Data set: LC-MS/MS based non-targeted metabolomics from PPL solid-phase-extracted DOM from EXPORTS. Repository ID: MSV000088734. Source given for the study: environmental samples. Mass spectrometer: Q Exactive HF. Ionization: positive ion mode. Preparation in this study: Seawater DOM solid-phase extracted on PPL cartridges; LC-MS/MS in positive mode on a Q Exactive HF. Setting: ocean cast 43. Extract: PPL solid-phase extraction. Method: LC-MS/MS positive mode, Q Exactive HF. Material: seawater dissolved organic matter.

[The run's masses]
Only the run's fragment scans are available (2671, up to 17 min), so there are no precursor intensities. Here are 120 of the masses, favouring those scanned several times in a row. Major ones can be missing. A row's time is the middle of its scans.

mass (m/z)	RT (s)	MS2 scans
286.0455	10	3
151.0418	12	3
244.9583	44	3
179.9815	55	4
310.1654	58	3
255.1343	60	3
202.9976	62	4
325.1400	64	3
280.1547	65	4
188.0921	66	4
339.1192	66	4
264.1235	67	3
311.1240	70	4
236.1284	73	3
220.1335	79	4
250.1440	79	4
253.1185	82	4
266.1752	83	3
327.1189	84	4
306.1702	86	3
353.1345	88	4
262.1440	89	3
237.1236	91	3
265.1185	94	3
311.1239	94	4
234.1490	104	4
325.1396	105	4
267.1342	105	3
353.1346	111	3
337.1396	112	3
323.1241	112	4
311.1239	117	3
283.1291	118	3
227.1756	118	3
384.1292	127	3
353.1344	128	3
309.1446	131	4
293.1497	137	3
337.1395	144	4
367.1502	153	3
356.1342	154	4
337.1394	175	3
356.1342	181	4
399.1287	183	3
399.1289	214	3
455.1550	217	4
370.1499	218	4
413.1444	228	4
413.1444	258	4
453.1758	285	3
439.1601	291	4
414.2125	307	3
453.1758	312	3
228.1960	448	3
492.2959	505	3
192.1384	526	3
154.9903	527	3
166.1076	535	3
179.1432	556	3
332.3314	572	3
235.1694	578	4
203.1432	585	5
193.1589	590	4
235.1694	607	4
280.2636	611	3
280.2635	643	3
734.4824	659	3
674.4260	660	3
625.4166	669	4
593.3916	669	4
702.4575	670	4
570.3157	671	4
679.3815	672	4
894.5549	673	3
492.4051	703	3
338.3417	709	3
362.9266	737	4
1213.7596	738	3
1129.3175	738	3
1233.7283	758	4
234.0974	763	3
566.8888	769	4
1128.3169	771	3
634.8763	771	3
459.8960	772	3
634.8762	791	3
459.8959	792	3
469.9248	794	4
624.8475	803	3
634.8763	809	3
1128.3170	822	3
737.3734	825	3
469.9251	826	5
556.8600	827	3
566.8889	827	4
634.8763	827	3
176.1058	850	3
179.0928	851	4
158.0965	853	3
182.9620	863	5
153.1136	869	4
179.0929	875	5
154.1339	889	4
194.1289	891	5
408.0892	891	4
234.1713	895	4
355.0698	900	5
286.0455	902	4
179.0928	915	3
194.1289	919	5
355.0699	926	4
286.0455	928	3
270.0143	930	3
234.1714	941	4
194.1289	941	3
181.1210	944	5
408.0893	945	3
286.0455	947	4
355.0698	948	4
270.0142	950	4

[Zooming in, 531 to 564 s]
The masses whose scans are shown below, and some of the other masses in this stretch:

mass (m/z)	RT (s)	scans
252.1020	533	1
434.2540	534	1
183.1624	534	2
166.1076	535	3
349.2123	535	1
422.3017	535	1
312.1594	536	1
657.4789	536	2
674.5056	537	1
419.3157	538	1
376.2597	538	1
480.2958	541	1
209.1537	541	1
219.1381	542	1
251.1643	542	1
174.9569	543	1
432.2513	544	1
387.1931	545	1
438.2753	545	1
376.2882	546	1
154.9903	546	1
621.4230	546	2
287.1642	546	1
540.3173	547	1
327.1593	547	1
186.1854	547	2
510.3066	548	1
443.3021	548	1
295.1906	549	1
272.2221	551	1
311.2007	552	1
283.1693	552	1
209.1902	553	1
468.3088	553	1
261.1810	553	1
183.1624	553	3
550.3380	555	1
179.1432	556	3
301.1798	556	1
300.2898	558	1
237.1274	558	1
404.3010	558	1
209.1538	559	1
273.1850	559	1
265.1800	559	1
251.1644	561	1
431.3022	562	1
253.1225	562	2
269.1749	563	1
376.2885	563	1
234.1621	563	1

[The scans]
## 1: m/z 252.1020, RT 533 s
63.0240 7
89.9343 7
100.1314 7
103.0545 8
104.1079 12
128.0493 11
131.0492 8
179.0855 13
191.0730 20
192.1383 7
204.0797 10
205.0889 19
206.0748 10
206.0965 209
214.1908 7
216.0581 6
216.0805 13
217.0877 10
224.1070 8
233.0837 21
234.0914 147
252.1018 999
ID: Ion C16H14NO2+, likely [M+H]+ of C16H13NO2; structure open.
Fragment ions:
252.1018 C16H14NO2+ (precursor)
234.0914 C16H12NO+ (loss of H2O)
233.0837 C16H11NO+•
206.0965 C15H12N+ (loss of CH2O2)
179.0855 C14H11+ (loss of C2H3NO2)
131.0492 C9H7O+
128.0493 C9H6N+

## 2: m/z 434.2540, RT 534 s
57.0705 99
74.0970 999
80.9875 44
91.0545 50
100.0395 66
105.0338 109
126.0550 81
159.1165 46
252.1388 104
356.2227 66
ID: Best ion formula, uncertain: C24H36NO6+.
Fragment ions:
356.2227 C22H30NO3+ (loss of C2H6O3)
159.1165 C12H15+
126.0550 C6H8NO2+
105.0338 C7H5O+
100.0395 C4H6NO2+
91.0545 C7H7+
74.0970 C4H12N+
57.0705 C4H9+
Chance of each structure for C24H32O6 [M+NH4]+:
0.11 CC(C)C12OC1C1OC13C1(C)CCC4=C(COC4=O)C1CC1OC13C2OC(C)(C)C
0.89 none of these

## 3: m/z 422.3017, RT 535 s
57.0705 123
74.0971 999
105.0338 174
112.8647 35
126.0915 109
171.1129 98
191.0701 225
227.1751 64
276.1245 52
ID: Tentative formulas, best first: C23H40N3O4+ 0.89. If right, neutral C23H39N3O4, [M+H]+. Under C23H40N3O4+: assigned ions: 191.0701 C11H11O3+, 171.1129 C8H15N2O2+, 126.0915 C7H12NO+, 105.0338 C7H5O+, 74.0971 C4H12N+, 57.0705 C4H9+. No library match.

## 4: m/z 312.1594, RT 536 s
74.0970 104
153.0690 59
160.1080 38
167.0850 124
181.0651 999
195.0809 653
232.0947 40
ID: Ion C19H22NO3+, likely [M+H]+ of C19H21NO3; structure open.
Fragment ions:
195.0809 C14H11O+
181.0651 C13H9O+
74.0970 C4H12N+

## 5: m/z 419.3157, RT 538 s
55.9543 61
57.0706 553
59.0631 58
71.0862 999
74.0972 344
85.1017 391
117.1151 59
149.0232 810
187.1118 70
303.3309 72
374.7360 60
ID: Ion C26H43O4+, likely [M+H]+ of C26H42O4; structure open. Likely class: Benzene and substituted derivatives.
Fragment ions:
187.1118 C13H15O+
149.0232 C8H5O3+
85.1017 C6H13+
71.0862 C5H11+
57.0706 C4H9+

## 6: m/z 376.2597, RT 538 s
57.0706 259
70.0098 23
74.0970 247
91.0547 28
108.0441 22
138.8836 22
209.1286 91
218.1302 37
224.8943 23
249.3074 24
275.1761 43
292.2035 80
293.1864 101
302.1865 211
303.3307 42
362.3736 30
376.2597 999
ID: Tentatively CC(C)(C)C(=O)Nc1cc(NC(=O)C(C)(C)C)cc(NC(=O)C(C)(C)C)c1 (C21H33N3O3, [M+H]+). Likely class: Benzene and substituted derivatives.
Fragment ions:
376.2597 C21H34N3O3+ (precursor)
302.1865 C17H24N3O2+ (loss of C4H10O)
293.1864 C16H25N2O3+ (loss of C5H9N)
292.2035 C16H26N3O2+ (loss of C5H8O)
275.1761 C16H23N2O2+
218.1302 C12H16N3O+
209.1286 C11H17N2O2+
108.0441 C6H6NO+
91.0547 C7H7+
74.0970 C4H12N+
57.0706 C4H9+
Chance of each structure for C21H33N3O3 [M+H]+:
0.51 CC(C)(C)C(=O)Nc1cc(NC(=O)C(C)(C)C)cc(NC(=O)C(C)(C)C)c1
0.09 N-[3,5-bis(2-methylbutanoylamino)phenyl]-2-methylbutanamide, CCC(C)C(=O)Nc1cc(NC(=O)C(C)CC)cc(NC(=O)C(C)CC)c1
0.40 none of these

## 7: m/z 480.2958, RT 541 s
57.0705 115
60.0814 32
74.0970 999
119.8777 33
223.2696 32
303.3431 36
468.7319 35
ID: Tentative formulas, best first: C26H42NO7+ 0.67. Under C26H42NO7+: assigned ions: 74.0970 C4H12N+, 57.0705 C4H9+. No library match.

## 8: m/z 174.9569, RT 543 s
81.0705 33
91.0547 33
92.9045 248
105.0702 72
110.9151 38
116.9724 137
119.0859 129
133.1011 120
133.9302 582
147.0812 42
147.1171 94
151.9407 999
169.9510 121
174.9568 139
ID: Likely inorganic or metal-containing ion.

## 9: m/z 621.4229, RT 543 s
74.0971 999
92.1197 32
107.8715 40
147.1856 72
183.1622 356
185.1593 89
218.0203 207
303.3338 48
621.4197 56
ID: Low-mass fragments fit 74.0971 C4H12N+. Tentative formulas, best first: C33H57N4O7+ 0.09. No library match.

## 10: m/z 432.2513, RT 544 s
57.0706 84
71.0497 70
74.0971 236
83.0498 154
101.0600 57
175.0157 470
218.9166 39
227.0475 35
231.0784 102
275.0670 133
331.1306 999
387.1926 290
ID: Low-mass fragments fit 101.0600 C5H9O2+, 83.0498 C5H7O+, 74.0971 C4H12N+, 71.0497 C4H7O+. No formula scored well. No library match.

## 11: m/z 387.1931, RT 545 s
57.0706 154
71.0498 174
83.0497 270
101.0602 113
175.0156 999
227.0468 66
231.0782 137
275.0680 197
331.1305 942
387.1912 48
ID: Best ion formula, uncertain: C21H27N2O5+.
Fragment ions:
387.1912 C21H27N2O5+ (precursor)
331.1305 C17H19N2O5+ (loss of C4H8)
275.0680 C13H11N2O5+
227.0468 C12H7N2O3+
101.0602 C5H9O2+
83.0497 C5H7O+
71.0498 C4H7O+
57.0706 C4H9+

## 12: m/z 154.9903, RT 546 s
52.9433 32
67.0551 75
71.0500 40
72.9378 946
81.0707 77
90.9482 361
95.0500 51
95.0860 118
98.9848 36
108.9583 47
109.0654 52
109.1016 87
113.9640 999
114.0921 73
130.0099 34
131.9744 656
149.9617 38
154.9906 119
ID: Likely inorganic or metal-containing ion.

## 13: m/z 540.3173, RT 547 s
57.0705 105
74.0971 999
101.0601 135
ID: Tentative formulas, best first: C28H46NO9+ 0.65. Under C28H46NO9+: assigned product ions: 101.0601 C5H9O2+, 74.0971 C4H12N+, 57.0705 C4H9+. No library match.

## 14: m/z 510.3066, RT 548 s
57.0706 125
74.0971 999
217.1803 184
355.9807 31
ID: Tentative formulas, best first: C27H44NO8+ 0.74. Under C27H44NO8+: assigned ions: 217.1803 C12H25O3+, 74.0971 C4H12N+, 57.0706 C4H9+. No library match.

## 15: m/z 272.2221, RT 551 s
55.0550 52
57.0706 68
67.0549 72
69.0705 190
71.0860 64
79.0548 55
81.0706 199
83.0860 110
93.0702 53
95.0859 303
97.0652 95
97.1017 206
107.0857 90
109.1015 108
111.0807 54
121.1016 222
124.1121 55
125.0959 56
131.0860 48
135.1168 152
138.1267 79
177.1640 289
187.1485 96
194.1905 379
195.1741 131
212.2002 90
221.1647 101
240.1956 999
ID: Ion C15H30NO3+, likely [M+H]+ of C15H29NO3; structure open.
Fragment ions:
195.1741 C13H23O+ (loss of C2H7NO2)
194.1905 C13H24N+ (loss of C2H6O3)
187.1485 C14H19+
177.1640 C13H21+
135.1168 C10H15+
131.0860 C10H11+
125.0959 C8H13O+
124.1121 C8H14N+
121.1016 C9H13+
111.0807 C7H11O+
109.1015 C8H13+
107.0857 C8H11+
97.1017 C7H13+
97.0652 C6H9O+
95.0859 C7H11+
93.0702 C7H9+
83.0860 C6H11+
81.0706 C6H9+
79.0548 C6H7+
71.0860 C5H11+
69.0705 C5H9+
67.0549 C5H7+
57.0706 C4H9+
55.0550 C4H7+

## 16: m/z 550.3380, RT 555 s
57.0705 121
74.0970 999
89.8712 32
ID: Best ion formula, uncertain: C30H48NO8+.
Fragment ions:
74.0970 C4H12N+
57.0705 C4H9+

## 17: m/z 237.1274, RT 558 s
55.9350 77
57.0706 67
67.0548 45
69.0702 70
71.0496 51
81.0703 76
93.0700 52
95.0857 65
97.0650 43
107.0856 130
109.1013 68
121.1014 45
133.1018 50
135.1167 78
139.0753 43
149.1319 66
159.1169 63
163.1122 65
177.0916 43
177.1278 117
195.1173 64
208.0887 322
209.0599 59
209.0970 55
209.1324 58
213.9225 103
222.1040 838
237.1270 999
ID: Composition C17H17O+; not identified further.
Fragment ions:
237.1270 C17H17O+ (precursor)
222.1040 C16H14O+•
209.1324 C16H17+ (loss of CO)
209.0970 C15H13O+ (loss of C2H4)
208.0887 C15H12O+•
195.1173 C15H15+ (loss of C2H2O)
133.1018 C10H13+
121.1014 C9H13+
107.0856 C8H11+
97.0650 C6H9O+
95.0857 C7H11+
93.0700 C7H9+
81.0703 C6H9+
71.0496 C4H7O+
69.0702 C5H9+
67.0548 C5H7+
57.0706 C4H9+

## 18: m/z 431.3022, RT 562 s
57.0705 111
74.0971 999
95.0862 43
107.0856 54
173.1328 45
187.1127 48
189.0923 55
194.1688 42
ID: Tentative formulas, best first: C24H39N4O3+ 0.69. If right, neutral C24H38N4O3, [M+H]+. Under C24H39N4O3+: assigned ions: 189.0923 C12H13O2+, 187.1127 C13H15O+, 173.1328 C13H17+, 107.0856 C8H11+, 95.0862 C7H11+, 74.0971 C4H12N+, 57.0705 C4H9+. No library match.

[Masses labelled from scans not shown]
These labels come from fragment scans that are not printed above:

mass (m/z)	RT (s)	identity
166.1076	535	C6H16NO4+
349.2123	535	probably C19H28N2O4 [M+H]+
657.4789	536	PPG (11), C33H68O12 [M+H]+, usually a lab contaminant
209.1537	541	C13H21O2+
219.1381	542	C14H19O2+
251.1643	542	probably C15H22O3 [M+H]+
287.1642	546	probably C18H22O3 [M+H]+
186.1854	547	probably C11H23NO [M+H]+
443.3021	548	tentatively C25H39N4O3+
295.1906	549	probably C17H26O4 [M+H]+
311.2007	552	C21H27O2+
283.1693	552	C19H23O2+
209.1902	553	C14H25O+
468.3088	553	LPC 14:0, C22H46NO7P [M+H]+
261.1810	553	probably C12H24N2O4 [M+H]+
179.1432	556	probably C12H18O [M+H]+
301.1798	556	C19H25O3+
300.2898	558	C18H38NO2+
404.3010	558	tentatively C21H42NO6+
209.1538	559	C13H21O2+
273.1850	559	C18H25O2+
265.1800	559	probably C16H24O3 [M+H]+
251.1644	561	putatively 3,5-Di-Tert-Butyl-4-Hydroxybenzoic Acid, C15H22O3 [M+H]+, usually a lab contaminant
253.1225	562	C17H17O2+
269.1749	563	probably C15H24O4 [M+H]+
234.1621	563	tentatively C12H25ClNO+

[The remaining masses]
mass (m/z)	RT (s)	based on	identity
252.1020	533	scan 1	probably C16H13NO2 [M+H]+
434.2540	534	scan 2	tentatively C24H36NO6+
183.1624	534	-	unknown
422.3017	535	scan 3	unknown
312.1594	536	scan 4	probably C19H21NO3 [M+H]+
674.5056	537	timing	probably [M+NH4]+ of the molecule that gives 657.4789 (PPG (11)), usually a lab contaminant
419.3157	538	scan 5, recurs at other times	probably C26H42O4 [M+H]+ (perhaps background, or a peak's tail)
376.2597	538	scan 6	tentatively CC(C)(C)C(=O)Nc1cc(NC(=O)C(C)(C)C)cc(NC(=O)C(C)(C)C)c1, C21H33N3O3 [M+H]+, usually a lab contaminant
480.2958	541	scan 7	unknown
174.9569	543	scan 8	probably an inorganic or metal-containing ion
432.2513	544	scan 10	unknown
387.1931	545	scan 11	tentatively C21H27N2O5+
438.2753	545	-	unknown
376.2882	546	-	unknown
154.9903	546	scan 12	probably an inorganic or metal-containing ion
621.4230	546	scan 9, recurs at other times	unknown (perhaps background, or a peak's tail)
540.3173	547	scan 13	unknown
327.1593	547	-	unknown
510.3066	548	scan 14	unknown
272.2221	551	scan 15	probably C15H29NO3 [M+H]+
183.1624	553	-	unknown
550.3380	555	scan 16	tentatively C30H48NO8+
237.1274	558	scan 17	C17H17O+
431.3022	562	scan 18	unknown
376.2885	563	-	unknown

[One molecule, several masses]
- At 536 s, 2 masses probably come from one molecule, PPG (11) (C33H68O12), usually a lab contaminant: 657.4789 [M+H]+ and 674.5056 [M+NH4]+.